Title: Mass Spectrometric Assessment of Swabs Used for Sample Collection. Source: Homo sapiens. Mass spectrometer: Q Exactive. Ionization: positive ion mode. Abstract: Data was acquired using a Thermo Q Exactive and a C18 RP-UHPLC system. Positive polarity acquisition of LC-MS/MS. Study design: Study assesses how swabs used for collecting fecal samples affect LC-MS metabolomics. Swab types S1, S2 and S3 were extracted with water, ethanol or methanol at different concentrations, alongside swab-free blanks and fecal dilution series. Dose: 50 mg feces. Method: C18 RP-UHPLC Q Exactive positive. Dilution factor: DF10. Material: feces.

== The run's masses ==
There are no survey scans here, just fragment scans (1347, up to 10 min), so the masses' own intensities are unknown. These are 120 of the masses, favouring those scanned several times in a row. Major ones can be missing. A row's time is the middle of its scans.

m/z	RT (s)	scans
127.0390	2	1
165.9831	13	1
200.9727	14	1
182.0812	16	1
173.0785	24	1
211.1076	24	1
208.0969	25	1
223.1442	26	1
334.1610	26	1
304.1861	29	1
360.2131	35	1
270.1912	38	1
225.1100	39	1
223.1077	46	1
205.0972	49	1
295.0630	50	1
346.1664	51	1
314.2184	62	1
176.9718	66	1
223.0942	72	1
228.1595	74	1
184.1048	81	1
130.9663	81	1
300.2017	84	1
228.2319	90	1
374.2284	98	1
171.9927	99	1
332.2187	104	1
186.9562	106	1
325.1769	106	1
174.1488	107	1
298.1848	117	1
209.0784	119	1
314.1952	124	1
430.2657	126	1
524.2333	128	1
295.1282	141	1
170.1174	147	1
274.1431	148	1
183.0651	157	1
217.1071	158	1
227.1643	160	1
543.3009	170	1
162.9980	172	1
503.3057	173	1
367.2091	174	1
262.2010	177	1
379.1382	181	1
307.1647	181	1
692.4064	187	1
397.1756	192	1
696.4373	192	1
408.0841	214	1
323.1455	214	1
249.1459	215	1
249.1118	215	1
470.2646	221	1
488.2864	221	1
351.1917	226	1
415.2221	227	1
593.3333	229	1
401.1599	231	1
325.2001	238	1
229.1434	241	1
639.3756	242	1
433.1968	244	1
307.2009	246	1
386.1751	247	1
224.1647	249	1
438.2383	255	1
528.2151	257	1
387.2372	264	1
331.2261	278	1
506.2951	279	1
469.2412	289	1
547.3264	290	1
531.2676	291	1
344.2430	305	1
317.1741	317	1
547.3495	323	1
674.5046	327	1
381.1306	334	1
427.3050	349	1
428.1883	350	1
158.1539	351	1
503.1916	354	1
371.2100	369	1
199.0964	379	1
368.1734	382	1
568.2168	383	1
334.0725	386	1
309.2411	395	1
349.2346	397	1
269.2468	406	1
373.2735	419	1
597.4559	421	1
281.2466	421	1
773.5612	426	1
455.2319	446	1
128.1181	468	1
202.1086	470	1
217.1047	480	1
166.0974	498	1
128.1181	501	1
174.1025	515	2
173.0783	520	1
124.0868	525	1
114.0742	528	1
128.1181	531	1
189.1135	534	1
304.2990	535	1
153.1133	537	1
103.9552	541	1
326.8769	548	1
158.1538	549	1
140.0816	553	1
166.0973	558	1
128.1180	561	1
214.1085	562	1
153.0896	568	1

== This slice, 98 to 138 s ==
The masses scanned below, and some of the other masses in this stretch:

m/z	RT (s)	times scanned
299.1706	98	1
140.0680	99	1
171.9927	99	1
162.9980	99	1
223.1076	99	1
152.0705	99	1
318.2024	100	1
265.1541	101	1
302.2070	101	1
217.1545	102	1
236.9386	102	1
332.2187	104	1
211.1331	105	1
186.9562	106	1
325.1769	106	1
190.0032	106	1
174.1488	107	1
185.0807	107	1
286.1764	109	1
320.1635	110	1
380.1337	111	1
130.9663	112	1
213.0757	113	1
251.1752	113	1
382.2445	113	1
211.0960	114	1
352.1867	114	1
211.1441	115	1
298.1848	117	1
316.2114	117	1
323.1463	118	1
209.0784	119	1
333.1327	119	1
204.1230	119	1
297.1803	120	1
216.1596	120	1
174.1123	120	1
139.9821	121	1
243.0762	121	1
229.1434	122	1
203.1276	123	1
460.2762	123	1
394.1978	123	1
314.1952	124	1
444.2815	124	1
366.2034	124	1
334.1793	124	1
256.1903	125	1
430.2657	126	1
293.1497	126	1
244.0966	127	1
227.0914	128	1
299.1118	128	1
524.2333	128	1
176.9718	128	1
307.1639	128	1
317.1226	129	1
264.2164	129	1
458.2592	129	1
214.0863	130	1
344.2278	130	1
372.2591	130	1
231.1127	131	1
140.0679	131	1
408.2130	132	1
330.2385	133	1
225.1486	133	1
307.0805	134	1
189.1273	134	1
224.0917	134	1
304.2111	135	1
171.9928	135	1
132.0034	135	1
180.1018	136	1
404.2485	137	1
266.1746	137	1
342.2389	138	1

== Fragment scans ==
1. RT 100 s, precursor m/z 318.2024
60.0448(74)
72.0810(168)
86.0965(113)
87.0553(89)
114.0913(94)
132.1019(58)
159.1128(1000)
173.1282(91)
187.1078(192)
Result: Ion C14H28N3O5+, likely [M+H]+ of C14H27N3O5; structure open.
Structure candidates for C14H27N3O5 [M+H]+, most likely first: Ser-Val-Leu, CC(C)CC(NC(=O)C(NC(=O)C(N)CO)C(C)C)C(=O)O, p=0.15 | Ser-Val-Ile, CCC(C)C(NC(=O)C(NC(=O)C(N)CO)C(C)C)C(=O)O, p=0.12 | none of these, p=0.73
Peak assignments: 60.0448: C2H6NO+ | 72.0810: C4H10N+ | 86.0965: C5H12N+ | 87.0553: C3H7N2O+ | 114.0913: C6H12NO+ | 132.1019: C6H14NO2+ loss of C8H14N2O3 | 159.1128: C7H15N2O2+ loss of C7H13NO3 | 173.1282: C8H17N2O2+ loss of C6H11NO3 | 187.1078: C8H15N2O3+ loss of C6H13NO2

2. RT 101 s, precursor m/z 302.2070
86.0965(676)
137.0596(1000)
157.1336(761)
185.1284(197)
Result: Ion C14H28N3O4+, likely [M+H]+ of C14H27N3O4; structure open.
Peak assignments: 86.0965: C5H12N+ | 137.0596: C8H9O2+ | 157.1336: C8H17N2O+ loss of C6H11NO3 | 185.1284: C9H17N2O2+ loss of C5H11NO2

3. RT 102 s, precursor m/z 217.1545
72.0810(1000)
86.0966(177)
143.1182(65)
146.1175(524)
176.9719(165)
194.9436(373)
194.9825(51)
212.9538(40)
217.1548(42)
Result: Ion C10H21N2O3+, likely [M+H]+ of C10H20N2O3; structure open. Likely class: Carboxylic acids and derivatives.
Structure candidates for C10H20N2O3 [M+H]+, most likely first: Valylvaline, CC(C)C(N)C(=O)NC(C(=O)O)C(C)C, p=0.13 | none of these, p=0.87
Peak assignments: 72.0810: C4H10N+ loss of C6H11NO3 | 86.0966: C5H12N+ loss of C5H9NO3 | 143.1182: C7H15N2O+ loss of C3H6O2 | 146.1175: C7H16NO2+ loss of C3H5NO | 217.1548: precursor

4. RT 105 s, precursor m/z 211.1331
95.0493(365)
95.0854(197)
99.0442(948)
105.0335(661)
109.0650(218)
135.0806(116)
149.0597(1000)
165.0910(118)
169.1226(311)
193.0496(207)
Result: The ion is C12H19O3+.
Peak assignments: 95.0493: C6H7O+ loss of C6H12O2 | 95.0854: C7H11+ loss of C5H8O3 | 99.0442: C5H7O2+ loss of C7H12O | 105.0335: C7H5O+ | 109.0650: C7H9O+ loss of C5H10O2 | 135.0806: C9H11O+ loss of C3H8O2 | 149.0597: C9H9O2+ | 165.0910: C10H13O2+ loss of C2H6O | 169.1226: C10H17O2+ loss of C2H2O

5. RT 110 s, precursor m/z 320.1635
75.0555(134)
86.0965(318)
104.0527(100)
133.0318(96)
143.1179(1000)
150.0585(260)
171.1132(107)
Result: Ion C13H26N3O4S+, likely [M+H]+ of C13H25N3O4S; structure open.
Structure candidates for C13H25N3O4S [M+H]+, most likely first: Gly-Ile-Met, CCC(C)C(NC(=O)CN)C(=O)NC(CCSC)C(=O)O, p=0.17 | none of these, p=0.83
Peak assignments: 75.0555: C2H7N2O+ | 86.0965: C5H12N+ | 104.0527: C4H10NS+ | 133.0318: C5H9O2S+ loss of C8H17N3O2 | 143.1179: C7H15N2O+ loss of C6H11NO3S | 150.0585: C5H12NO2S+ loss of C8H14N2O2 | 171.1132: C8H15N2O2+ loss of C5H11NO2S

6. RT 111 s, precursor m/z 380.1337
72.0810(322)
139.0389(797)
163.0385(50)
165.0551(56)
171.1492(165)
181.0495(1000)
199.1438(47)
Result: The ion is C18H22NO8+.
Peak assignments: 139.0389: C7H7O3+ | 163.0385: C9H7O3+ | 165.0551: C9H9O3+ | 181.0495: C9H9O4+ loss of C9H13NO4

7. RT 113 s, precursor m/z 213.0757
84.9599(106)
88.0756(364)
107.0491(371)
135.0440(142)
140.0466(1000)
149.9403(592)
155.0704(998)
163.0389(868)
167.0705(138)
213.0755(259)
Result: Ion C10H13O5+, likely [M+H]+ of C10H12O5; structure open.
Structure candidates for C10H12O5 [M+H]+, most likely first: Danielone, COc1cc(C(=O)CO)cc(OC)c1O, p=0.52 | 2-hydroxy-1-(3-hydroxy-2,4-dimethoxyphenyl)ethanone, COc1ccc(C(=O)CO)c(OC)c1O, p=0.03 | none of these, p=0.45
Peak assignments: 107.0491: C7H7O+ loss of C3H6O4 | 135.0440: C8H7O2+ loss of C2H6O3 | 140.0466: C7H8O3+• | 155.0704: C8H11O3+ loss of C2H2O2 | 163.0389: C9H7O3+ | 167.0705: C9H11O3+ loss of CH2O2 | 213.0755: precursor

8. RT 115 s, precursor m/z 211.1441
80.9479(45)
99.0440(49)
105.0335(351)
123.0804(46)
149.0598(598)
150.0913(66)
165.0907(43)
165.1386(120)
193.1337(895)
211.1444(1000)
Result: Ion C11H19N2O2+, likely [M+H]+ of C11H18N2O2; structure open.
Structure candidates for C11H18N2O2 [M+H]+, most likely first: 8-(1H-imidazol-5-yl)octanoic acid, O=C(O)CCCCCCCc1cnc[nH]1, p=0.38 | none of these, p=0.62
Peak assignments: 99.0440: C5H7O2+ loss of C6H12N2 | 105.0335: C7H5O+ | 123.0804: C8H11O+ loss of C3H8N2O | 150.0913: C9H12NO+ loss of C2H7NO | 165.0907: C10H13O2+ loss of CH6N2 | 165.1386: C10H17N2+ loss of CH2O2 | 193.1337: C11H17N2O+ loss of H2O | 211.1444: precursor

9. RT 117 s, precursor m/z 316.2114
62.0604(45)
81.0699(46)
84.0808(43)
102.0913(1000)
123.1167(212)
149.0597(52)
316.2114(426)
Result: Ion C16H30NO5+, likely [M+H]+ of C16H29NO5; structure open.
Structure candidates for C16H29NO5 [M+H]+, most likely first: COC(=O)CCC(=O)OCCN1C(C)(C)CC(O)CC1(C)C, p=0.11 | CC1(C)CC(OC(=O)CCCC(=O)O)CC(C)(C)N1CCO (in silico), p=0.03 | COC(=O)CCC(=O)OC1CC(C)(C)N(CCO)C(C)(C)C1 (in silico), p=0.03 | none of these, p=0.83
Peak assignments: 62.0604: C2H8NO+ | 81.0699: C6H9+ | 84.0808: C5H10N+ | 102.0913: C5H12NO+ | 123.1167: C9H15+ loss of C7H15NO5 | 149.0597: C9H9O2+ | 316.2114: precursor

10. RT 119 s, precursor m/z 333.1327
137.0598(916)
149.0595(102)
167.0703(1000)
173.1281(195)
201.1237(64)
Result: The ion is C18H21O6+.
Peak assignments: 137.0598: C8H9O2+ loss of C10H12O4 | 149.0595: C9H9O2+ loss of C9H12O4 | 167.0703: C9H11O3+ loss of C9H10O3

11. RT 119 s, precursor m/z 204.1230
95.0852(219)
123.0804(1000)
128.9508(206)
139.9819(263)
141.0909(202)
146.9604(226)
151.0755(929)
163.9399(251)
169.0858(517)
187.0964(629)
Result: Ion C9H18NO4+, likely [M+NH4]+ of C9H14O4; structure open.
Peak assignments: 95.0852: C7H11+ loss of C2H7NO4 | 123.0804: C8H11O+ | 141.0909: C8H13O2+ loss of CH5NO2 | 151.0755: C9H11O2+ loss of 2 H2O + NH3 | 169.0858: C9H13O3+ loss of H2O + NH3 | 187.0964: C9H15O4+ loss of NH3

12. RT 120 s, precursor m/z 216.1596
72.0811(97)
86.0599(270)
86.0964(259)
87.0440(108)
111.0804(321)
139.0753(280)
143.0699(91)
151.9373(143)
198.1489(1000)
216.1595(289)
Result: The ion is C11H22NO3+.
Peak assignments: 72.0811: C4H10N+ loss of C7H12O3 | 86.0599: C4H8NO+ loss of C7H14O2 | 86.0964: C5H12N+ loss of C6H10O3 | 87.0440: C4H7O2+ loss of C7H15NO | 111.0804: C7H11O+ loss of C4H11NO2 | 139.0753: C8H11O2+ | 143.0699: C7H11O3+ loss of C4H11N | 198.1489: C11H20NO2+ loss of H2O | 216.1595: precursor

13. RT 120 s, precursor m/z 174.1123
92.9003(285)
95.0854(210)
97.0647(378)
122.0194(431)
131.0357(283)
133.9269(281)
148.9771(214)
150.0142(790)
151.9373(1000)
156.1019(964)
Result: The ion is C8H16NO3+. Some main peaks are unassigned, so the spectrum may be mixed.

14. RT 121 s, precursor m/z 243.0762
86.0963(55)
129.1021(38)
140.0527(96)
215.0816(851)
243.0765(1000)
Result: Ion C13H11N2O3+, likely [M+H]+ of C13H10N2O3; structure open.
Peak assignments: 215.0816: C12H11N2O2+ loss of CO | 243.0765: precursor

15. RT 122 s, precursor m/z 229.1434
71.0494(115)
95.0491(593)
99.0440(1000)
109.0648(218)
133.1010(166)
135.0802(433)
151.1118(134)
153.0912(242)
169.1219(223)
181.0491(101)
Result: Ion C12H21O4+, likely [M+H]+ of C12H20O4; structure open.
Peak assignments: 71.0494: C4H7O+ loss of C8H14O3 | 95.0491: C6H7O+ loss of C6H14O3 | 99.0440: C5H7O2+ loss of C7H14O2 | 109.0648: C7H9O+ loss of C5H12O3 | 133.1010: C10H13+ | 135.0802: C9H11O+ | 151.1118: C10H15O+ loss of C2H6O3 | 153.0912: C9H13O2+ loss of C3H8O2 | 169.1219: C10H17O2+ loss of C2H4O2

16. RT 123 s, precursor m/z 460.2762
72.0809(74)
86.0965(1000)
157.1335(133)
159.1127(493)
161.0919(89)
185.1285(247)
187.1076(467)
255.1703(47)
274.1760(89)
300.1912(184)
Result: Ion C20H38N5O7+, likely [M+H]+ of C20H37N5O7; structure open. Likely class: Carboxylic acids and derivatives.
Structure candidates for C20H37N5O7 [M+H]+, most likely first: CCC(C)C(NC(=O)C(NC(=O)C(N)CO)C(C)C)C(=O)NC(C)C(=O)NC(C)C(=O)O (in silico), p=0.11 | none of these, p=0.89
Peak assignments: 72.0809: C4H10N+ | 86.0965: C5H12N+ | 157.1335: C8H17N2O+ | 159.1127: C7H15N2O2+ | 161.0919: C6H13N2O3+ | 185.1285: C9H17N2O2+ | 187.1076: C8H15N2O3+ | 255.1703: C13H23N2O3+ | 274.1760: C12H24N3O4+ loss of C8H14N2O3 | 300.1912: C14H26N3O4+ loss of C6H12N2O3

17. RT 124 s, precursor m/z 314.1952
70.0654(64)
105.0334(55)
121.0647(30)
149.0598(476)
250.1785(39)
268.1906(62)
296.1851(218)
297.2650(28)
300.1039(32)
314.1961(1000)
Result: Best ion formula, uncertain: C16H28NO5+.
Peak assignments: 105.0334: C7H5O+ | 121.0647: C8H9O+ loss of C8H19NO4 | 149.0598: C9H9O2+ | 268.1906: C15H26NO3+ loss of CH2O2 | 296.1851: C16H26NO4+ loss of H2O | 314.1961: precursor

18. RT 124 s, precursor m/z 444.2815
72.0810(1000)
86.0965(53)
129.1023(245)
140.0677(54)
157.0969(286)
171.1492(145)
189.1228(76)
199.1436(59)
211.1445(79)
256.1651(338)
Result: Ion C20H38N5O6+, likely [M+H]+ of C20H37N5O6; structure open.
Structure candidates for C20H37N5O6 [M+H]+, most likely first: CC(NC(=O)C(NC(=O)C(NC(=O)C(NC(=O)CN)C(C)C)C(C)C)C(C)C)C(=O)O (in silico), p=0.12 | CC(NC(=O)C(NC(=O)C(NC(=O)CN)C(C)C)C(C)C)C(=O)NC(C(=O)O)C(C)C (in silico), p=0.03 | none of these, p=0.85
Peak assignments: 72.0810: C4H10N+ | 86.0965: C5H12N+ | 129.1023: C6H13N2O+ | 157.0969: C7H13N2O2+ | 171.1492: C9H19N2O+ | 189.1228: C8H17N2O3+ | 199.1436: C10H19N2O2+ | 211.1445: C11H19N2O2+ | 256.1651: C12H22N3O3+ loss of C8H16N2O3

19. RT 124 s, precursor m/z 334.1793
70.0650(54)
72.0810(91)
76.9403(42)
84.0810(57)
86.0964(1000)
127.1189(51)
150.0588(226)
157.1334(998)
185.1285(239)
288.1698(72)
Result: Ion C14H28N3O4S+, likely [M+H]+ of C14H27N3O4S; structure open. Likely class: Polypeptides.
Structure candidates for C14H27N3O4S [M+H]+, most likely first: Ile-Ala-Met, CCC(C)C(N)C(=O)NC(C)C(=O)NC(CCSC)C(=O)O, p=0.50 | none of these, p=0.50
Peak assignments: 70.0650: C4H8N+ | 72.0810: C4H10N+ | 84.0810: C5H10N+ | 86.0964: C5H12N+ | 150.0588: C5H12NO2S+ loss of C9H16N2O2 | 157.1334: C8H17N2O+ loss of C6H11NO3S | 185.1285: C9H17N2O2+ loss of C5H11NO2S

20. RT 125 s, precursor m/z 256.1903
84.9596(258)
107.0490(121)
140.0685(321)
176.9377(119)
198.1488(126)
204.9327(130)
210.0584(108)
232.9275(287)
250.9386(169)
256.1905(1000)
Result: Unassigned.

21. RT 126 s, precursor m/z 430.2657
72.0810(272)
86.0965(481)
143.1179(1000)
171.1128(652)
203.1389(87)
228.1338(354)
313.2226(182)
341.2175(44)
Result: Ion C19H36N5O6+, likely [M+H]+ of C19H35N5O6; structure open. Likely class: Polypeptides.
Peak assignments: 72.0810: C4H10N+ | 86.0965: C5H12N+ | 143.1179: C7H15N2O+ | 171.1128: C8H15N2O2+ | 203.1389: C9H19N2O3+ | 228.1338: C10H18N3O3+ | 313.2226: C15H29N4O3+ loss of C4H7NO3 | 341.2175: C16H29N4O4+ loss of C3H7NO2

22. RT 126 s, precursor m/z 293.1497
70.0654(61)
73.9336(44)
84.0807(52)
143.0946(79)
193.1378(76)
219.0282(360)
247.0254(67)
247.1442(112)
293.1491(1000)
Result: Best ion formula, uncertain: C15H21N2O4+. The call may need more than this one scan.

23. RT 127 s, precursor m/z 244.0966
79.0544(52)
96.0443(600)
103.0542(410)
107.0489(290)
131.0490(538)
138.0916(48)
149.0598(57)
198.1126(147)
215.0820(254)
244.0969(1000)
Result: The ion is C14H14NO3+.
Peak assignments: 79.0544: C6H7+ loss of C8H7NO3 | 96.0443: C5H6NO+ loss of C9H8O2 | 103.0542: C8H7+ loss of C6H7NO3 | 107.0489: C7H7O+ loss of C7H7NO2 | 131.0490: C9H7O+ loss of C5H7NO2 | 149.0598: C9H9O2+ loss of C5H5NO | 244.0969: precursor

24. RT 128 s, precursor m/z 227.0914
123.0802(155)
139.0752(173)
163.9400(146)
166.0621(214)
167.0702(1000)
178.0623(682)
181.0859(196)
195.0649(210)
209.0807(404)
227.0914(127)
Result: The ion is C11H15O5+.
Peak assignments: 123.0802: C8H11O+ loss of C3H4O4 | 139.0752: C8H11O2+ loss of C3H4O3 | 166.0621: C9H10O3+• | 167.0702: C9H11O3+ loss of C2H4O2 | 178.0623: C10H10O3+• | 181.0859: C10H13O3+ loss of CH2O2 | 195.0649: C10H11O4+ loss of CH4O | 209.0807: C11H13O4+ loss of H2O | 227.0914: precursor

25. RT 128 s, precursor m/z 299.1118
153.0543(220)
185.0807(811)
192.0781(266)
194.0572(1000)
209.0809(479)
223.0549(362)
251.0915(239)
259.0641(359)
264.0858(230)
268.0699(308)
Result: The ion is C14H19O7+.
Peak assignments: 153.0543: C8H9O3+ loss of C6H10O4 | 185.0807: C9H13O4+ loss of C5H6O3 | 192.0781: C11H12O3+• | 194.0572: C10H10O4+• | 209.0809: C11H13O4+ loss of C3H6O3 | 251.0915: C13H15O5+ loss of CH4O2

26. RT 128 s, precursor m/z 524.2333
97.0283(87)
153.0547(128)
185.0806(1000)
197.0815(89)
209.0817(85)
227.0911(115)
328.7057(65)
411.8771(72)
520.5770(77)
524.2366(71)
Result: Ion C22H38NO13+, likely [M+NH4]+ of C22H34O13; structure open.
Peak assignments: 97.0283: C5H5O2+ | 153.0547: C8H9O3+ | 185.0806: C9H13O4+ | 197.0815: C10H13O4+ | 209.0817: C11H13O4+ | 227.0911: C11H15O5+ | 524.2366: precursor

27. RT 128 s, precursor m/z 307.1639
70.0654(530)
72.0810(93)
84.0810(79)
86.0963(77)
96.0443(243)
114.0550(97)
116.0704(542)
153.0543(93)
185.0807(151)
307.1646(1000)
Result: The ion is C16H23N2O4+. Likely class: Carboxylic acids and derivatives.
Peak assignments: 70.0654: C4H8N+ | 72.0810: C4H10N+ | 84.0810: C5H10N+ | 86.0963: C5H12N+ | 96.0443: C5H6NO+ | 114.0550: C5H8NO2+ loss of C11H15NO2 | 116.0704: C5H10NO2+ loss of C11H13NO2 | 153.0543: C8H9O3+ loss of C8H14N2O | 185.0807: C9H13O4+ loss of C7H10N2 | 307.1646: precursor

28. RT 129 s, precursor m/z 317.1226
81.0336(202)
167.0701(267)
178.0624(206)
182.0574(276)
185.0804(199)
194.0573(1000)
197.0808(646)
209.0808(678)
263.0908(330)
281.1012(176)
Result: Ion C14H21O8+, likely [M+H]+ of C14H20O8; structure open.
Peak assignments: 81.0336: C5H5O+ | 167.0701: C9H11O3+ loss of C5H10O5 | 178.0624: C10H10O3+• | 182.0574: C9H10O4+• | 185.0804: C9H13O4+ loss of C5H8O4 | 194.0573: C10H10O4+• | 197.0808: C10H13O4+ loss of C4H8O4 | 209.0808: C11H13O4+ loss of C3H8O4 | 263.0908: C14H15O5+ loss of 3 H2O | 281.1012: C14H17O6+ loss of 2 H2O

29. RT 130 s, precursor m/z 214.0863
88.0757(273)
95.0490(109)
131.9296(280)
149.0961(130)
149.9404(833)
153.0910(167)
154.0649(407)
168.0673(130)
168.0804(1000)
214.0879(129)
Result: The ion is C13H12NO2+. A better scan would help confirm this.

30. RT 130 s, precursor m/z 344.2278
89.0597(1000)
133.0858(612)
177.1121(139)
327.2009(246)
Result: heptaethylene glycol, OCCOCCOCCOCCOCCOCCOCCO; C14H30O8, [M+NH4]+. No standard was run. Likely class: Organooxygen compounds.
Structure candidates for C14H30O8 [M+NH4]+, most likely first: heptaethylene glycol, OCCOCCOCCOCCOCCOCCOCCO, p=0.96 | none of these, p=0.04
Peak assignments: 89.0597: C4H9O2+ (*CCOCCO) | 133.0858: C6H13O3+ (*CCOCCOCCO) | 177.1121: C8H17O4+ (*CCOCCOCCOCCO) | 327.2009: C14H31O8+ loss of NH3

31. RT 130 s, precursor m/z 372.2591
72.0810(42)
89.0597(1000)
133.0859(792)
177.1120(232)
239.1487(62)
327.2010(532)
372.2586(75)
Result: Ion C16H38NO8+, likely [M+NH4]+ of C16H34O8; structure open.
Structure candidates for C16H34O8 [M+NH4]+, most likely first: CCOCCOCCOCCOCCOCCOCCOCCO, p=0.20 | none of these, p=0.80
Peak assignments: 89.0597: C4H9O2+ | 133.0859: C6H13O3+ | 177.1120: C8H17O4+ | 239.1487: C10H23O6+ loss of C6H15NO2 | 327.2010: C14H31O8+ loss of C2H7N | 372.2586: precursor

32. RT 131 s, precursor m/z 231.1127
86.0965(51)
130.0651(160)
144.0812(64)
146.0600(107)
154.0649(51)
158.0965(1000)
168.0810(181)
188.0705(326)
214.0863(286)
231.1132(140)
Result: [M+H]+ of Tetrahydroharman-3-carboxylic acid (C13H14N2O2); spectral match. O=C(O)C1Cc2c([nH]c3ccccc23)C(C)N1 No standard was run, so an isomer is possible.
Peak assignments: 130.0651: C9H8N+ indolylmethyl (quinolinium) | 144.0812: C10H10N+ loss of C3H5NO2 | 146.0600: C9H8NO+ loss of C4H7NO | 154.0649: C11H8N+ loss of C2H7NO2 | 158.0965: C11H12N+ loss of C2H3NO2 | 168.0810: C12H10N+ loss of CH5NO2 | 188.0705: C11H10NO2+ loss of C2H5N | 214.0863: C13H12NO2+ loss of NH3 | 231.1132: precursor

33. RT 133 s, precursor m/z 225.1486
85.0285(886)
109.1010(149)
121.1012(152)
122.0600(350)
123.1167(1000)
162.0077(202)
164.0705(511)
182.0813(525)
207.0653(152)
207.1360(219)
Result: The ion is C13H21O3+.
Peak assignments: 85.0285: C4H5O2+ loss of C9H16O | 109.1010: C8H13+ loss of C5H8O3 | 121.1012: C9H13+ loss of C4H8O3 | 123.1167: C9H15+ loss of C4H6O3

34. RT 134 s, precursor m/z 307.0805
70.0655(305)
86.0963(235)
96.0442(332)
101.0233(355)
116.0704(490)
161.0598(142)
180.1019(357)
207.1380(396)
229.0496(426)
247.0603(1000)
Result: Precursor loses C2H4O2 to 247.0603. By mass alone: 116.0704 C5H10NO2+, 101.0233 C4H5O3+, 86.0963 C5H12N+, 70.0655 C4H8N+. Possible markers: 86.0963 (leucine or isoleucine immonium), 70.0655 (proline immonium).

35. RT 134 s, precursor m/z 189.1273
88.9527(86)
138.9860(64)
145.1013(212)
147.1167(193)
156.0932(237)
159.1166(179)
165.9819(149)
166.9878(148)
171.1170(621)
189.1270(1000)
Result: The ion is C13H17O+.
Peak assignments: 145.1013: C11H13+ loss of C2H4O | 147.1167: C11H15+ loss of C2H2O | 156.0932: C12H12+• | 159.1166: C12H15+ loss of CH2O | 171.1170: C13H15+ loss of H2O | 189.1270: precursor

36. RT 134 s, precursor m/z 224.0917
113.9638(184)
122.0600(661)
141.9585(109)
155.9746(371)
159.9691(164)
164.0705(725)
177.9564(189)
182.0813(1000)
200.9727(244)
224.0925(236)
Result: Ion C11H14NO4+, likely [M+H]+ of C11H13NO4; structure open. A better scan would help confirm this.
Structure candidates for C11H13NO4 [M+H]+, most likely first: methyl 2-(4-acetamidophenoxy)acetate, COC(=O)COc1ccc(NC(C)=O)cc1, p=0.13 | none of these, p=0.87
Peak assignments: 122.0600: C7H8NO+ loss of C4H6O3 | 164.0705: C9H10NO2+ loss of C2H4O2 | 182.0813: C9H12NO3+ loss of C2H2O | 224.0925: precursor

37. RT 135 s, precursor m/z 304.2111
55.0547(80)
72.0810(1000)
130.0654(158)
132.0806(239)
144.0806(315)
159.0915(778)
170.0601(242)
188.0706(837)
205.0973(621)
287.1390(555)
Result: Best ion formula, uncertain: C15H30NO5+. The call may need more than this one scan. Some main peaks are unassigned, so the spectrum may be mixed.

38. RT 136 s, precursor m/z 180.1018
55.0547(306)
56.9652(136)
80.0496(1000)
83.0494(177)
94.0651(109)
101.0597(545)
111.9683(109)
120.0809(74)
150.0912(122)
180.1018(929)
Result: The ion is C10H14NO2+.
Structure candidates for C10H14NO2 [M]+, most likely first: carboxybutylpyridinium, O=C(O)CCCC[n+]1ccccc1, p=0.29 | none of these, p=0.71
Peak assignments: 55.0547: C4H7+ loss of C6H7NO2 | 80.0496: C5H6N+ loss of C5H8O2 | 83.0494: C5H7O+ loss of C5H7NO | 94.0651: C6H8N+ loss of C4H6O2 | 101.0597: C5H9O2+ loss of C5H5N | 120.0809: C8H10N+ loss of C2H4O2 | 150.0912: C9H12NO+ loss of CH2O | 180.1018: precursor

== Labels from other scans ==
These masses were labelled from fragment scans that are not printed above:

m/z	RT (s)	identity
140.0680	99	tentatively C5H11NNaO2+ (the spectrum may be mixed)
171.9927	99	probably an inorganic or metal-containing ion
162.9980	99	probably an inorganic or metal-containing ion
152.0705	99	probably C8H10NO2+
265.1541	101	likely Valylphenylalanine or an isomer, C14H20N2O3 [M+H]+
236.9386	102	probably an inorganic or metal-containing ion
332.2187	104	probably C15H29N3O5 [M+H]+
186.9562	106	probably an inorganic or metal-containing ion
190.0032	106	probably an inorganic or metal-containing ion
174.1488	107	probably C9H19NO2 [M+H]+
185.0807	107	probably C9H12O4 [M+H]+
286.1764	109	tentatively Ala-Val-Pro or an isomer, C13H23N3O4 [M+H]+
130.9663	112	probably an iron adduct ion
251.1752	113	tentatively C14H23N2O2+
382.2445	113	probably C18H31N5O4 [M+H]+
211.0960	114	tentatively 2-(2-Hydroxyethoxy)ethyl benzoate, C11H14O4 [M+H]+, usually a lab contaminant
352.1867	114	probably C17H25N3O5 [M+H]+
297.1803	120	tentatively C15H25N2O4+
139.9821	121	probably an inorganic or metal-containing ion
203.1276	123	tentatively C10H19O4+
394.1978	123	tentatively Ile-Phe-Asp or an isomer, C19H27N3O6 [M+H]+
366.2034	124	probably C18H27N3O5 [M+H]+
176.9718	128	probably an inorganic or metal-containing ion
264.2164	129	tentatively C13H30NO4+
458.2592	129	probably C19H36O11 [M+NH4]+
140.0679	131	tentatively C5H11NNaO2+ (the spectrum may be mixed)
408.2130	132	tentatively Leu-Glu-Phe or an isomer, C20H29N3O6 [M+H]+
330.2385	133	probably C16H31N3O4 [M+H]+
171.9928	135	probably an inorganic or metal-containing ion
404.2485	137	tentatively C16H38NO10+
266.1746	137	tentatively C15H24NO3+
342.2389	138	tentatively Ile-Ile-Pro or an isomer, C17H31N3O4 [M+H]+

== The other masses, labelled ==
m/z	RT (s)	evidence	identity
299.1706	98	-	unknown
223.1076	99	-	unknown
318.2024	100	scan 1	probably C14H27N3O5 [M+H]+
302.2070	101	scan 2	probably C14H27N3O4 [M+H]+
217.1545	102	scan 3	probably C10H20N2O3 [M+H]+
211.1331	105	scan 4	C12H19O3+
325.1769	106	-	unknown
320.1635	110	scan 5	probably C13H25N3O4S [M+H]+
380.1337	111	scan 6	C18H22NO8+
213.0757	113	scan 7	probably C10H12O5 [M+H]+
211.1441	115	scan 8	probably C11H18N2O2 [M+H]+
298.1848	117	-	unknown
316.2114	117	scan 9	probably C16H29NO5 [M+H]+
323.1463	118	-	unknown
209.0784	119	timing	probably [M+Na]+ of the molecule that gives 204.1230 (C9H14O4)
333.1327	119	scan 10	C18H21O6+
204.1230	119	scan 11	probably C9H14O4 [M+NH4]+
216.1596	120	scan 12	C11H22NO3+
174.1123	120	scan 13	probably C8H16NO3+ (the spectrum may be mixed)
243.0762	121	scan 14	probably C13H10N2O3 [M+H]+
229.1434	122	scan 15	probably C12H20O4 [M+H]+
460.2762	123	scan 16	probably C20H37N5O7 [M+H]+
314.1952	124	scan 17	tentatively C16H28NO5+
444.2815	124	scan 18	probably C20H37N5O6 [M+H]+
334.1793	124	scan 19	probably C14H27N3O4S [M+H]+
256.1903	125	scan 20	unknown
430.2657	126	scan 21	probably C19H35N5O6 [M+H]+
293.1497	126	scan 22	tentatively C15H21N2O4+
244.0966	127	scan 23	C14H14NO3+
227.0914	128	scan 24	C11H15O5+
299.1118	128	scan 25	C14H19O7+
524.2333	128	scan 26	probably C22H34O13 [M+NH4]+
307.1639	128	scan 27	C16H23N2O4+
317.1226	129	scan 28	probably C14H20O8 [M+H]+
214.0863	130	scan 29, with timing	probably [M+H-NH3]+ of the molecule that gives 231.1127 (putatively Tetrahydroharman-3-carboxylic acid)
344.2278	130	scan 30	heptaethylene glycol, C14H30O8 [M+NH4]+, usually a lab contaminant
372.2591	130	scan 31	probably C16H34O8 [M+NH4]+, in a PEG-type series, so probably a contaminant
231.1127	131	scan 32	putatively Tetrahydroharman-3-carboxylic acid, C13H14N2O2 [M+H]+
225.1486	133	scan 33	C13H21O3+
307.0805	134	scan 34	unknown
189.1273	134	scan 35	C13H17O+
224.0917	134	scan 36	probably C11H13NO4 [M+H]+
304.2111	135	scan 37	tentatively C15H30NO5+ (the spectrum may be mixed)
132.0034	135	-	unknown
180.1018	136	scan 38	C10H14NO2+

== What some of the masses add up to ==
- At 119 s, 2 masses probably come from one molecule, C9H14O4: 204.1230 [M+NH4]+ and 209.0784 [M+Na]+.
- At 131 s, 2 masses probably come from one molecule, putatively Tetrahydroharman-3-carboxylic acid (C13H14N2O2): 231.1127 [M+H]+ and 214.0863 [M+H-NH3]+.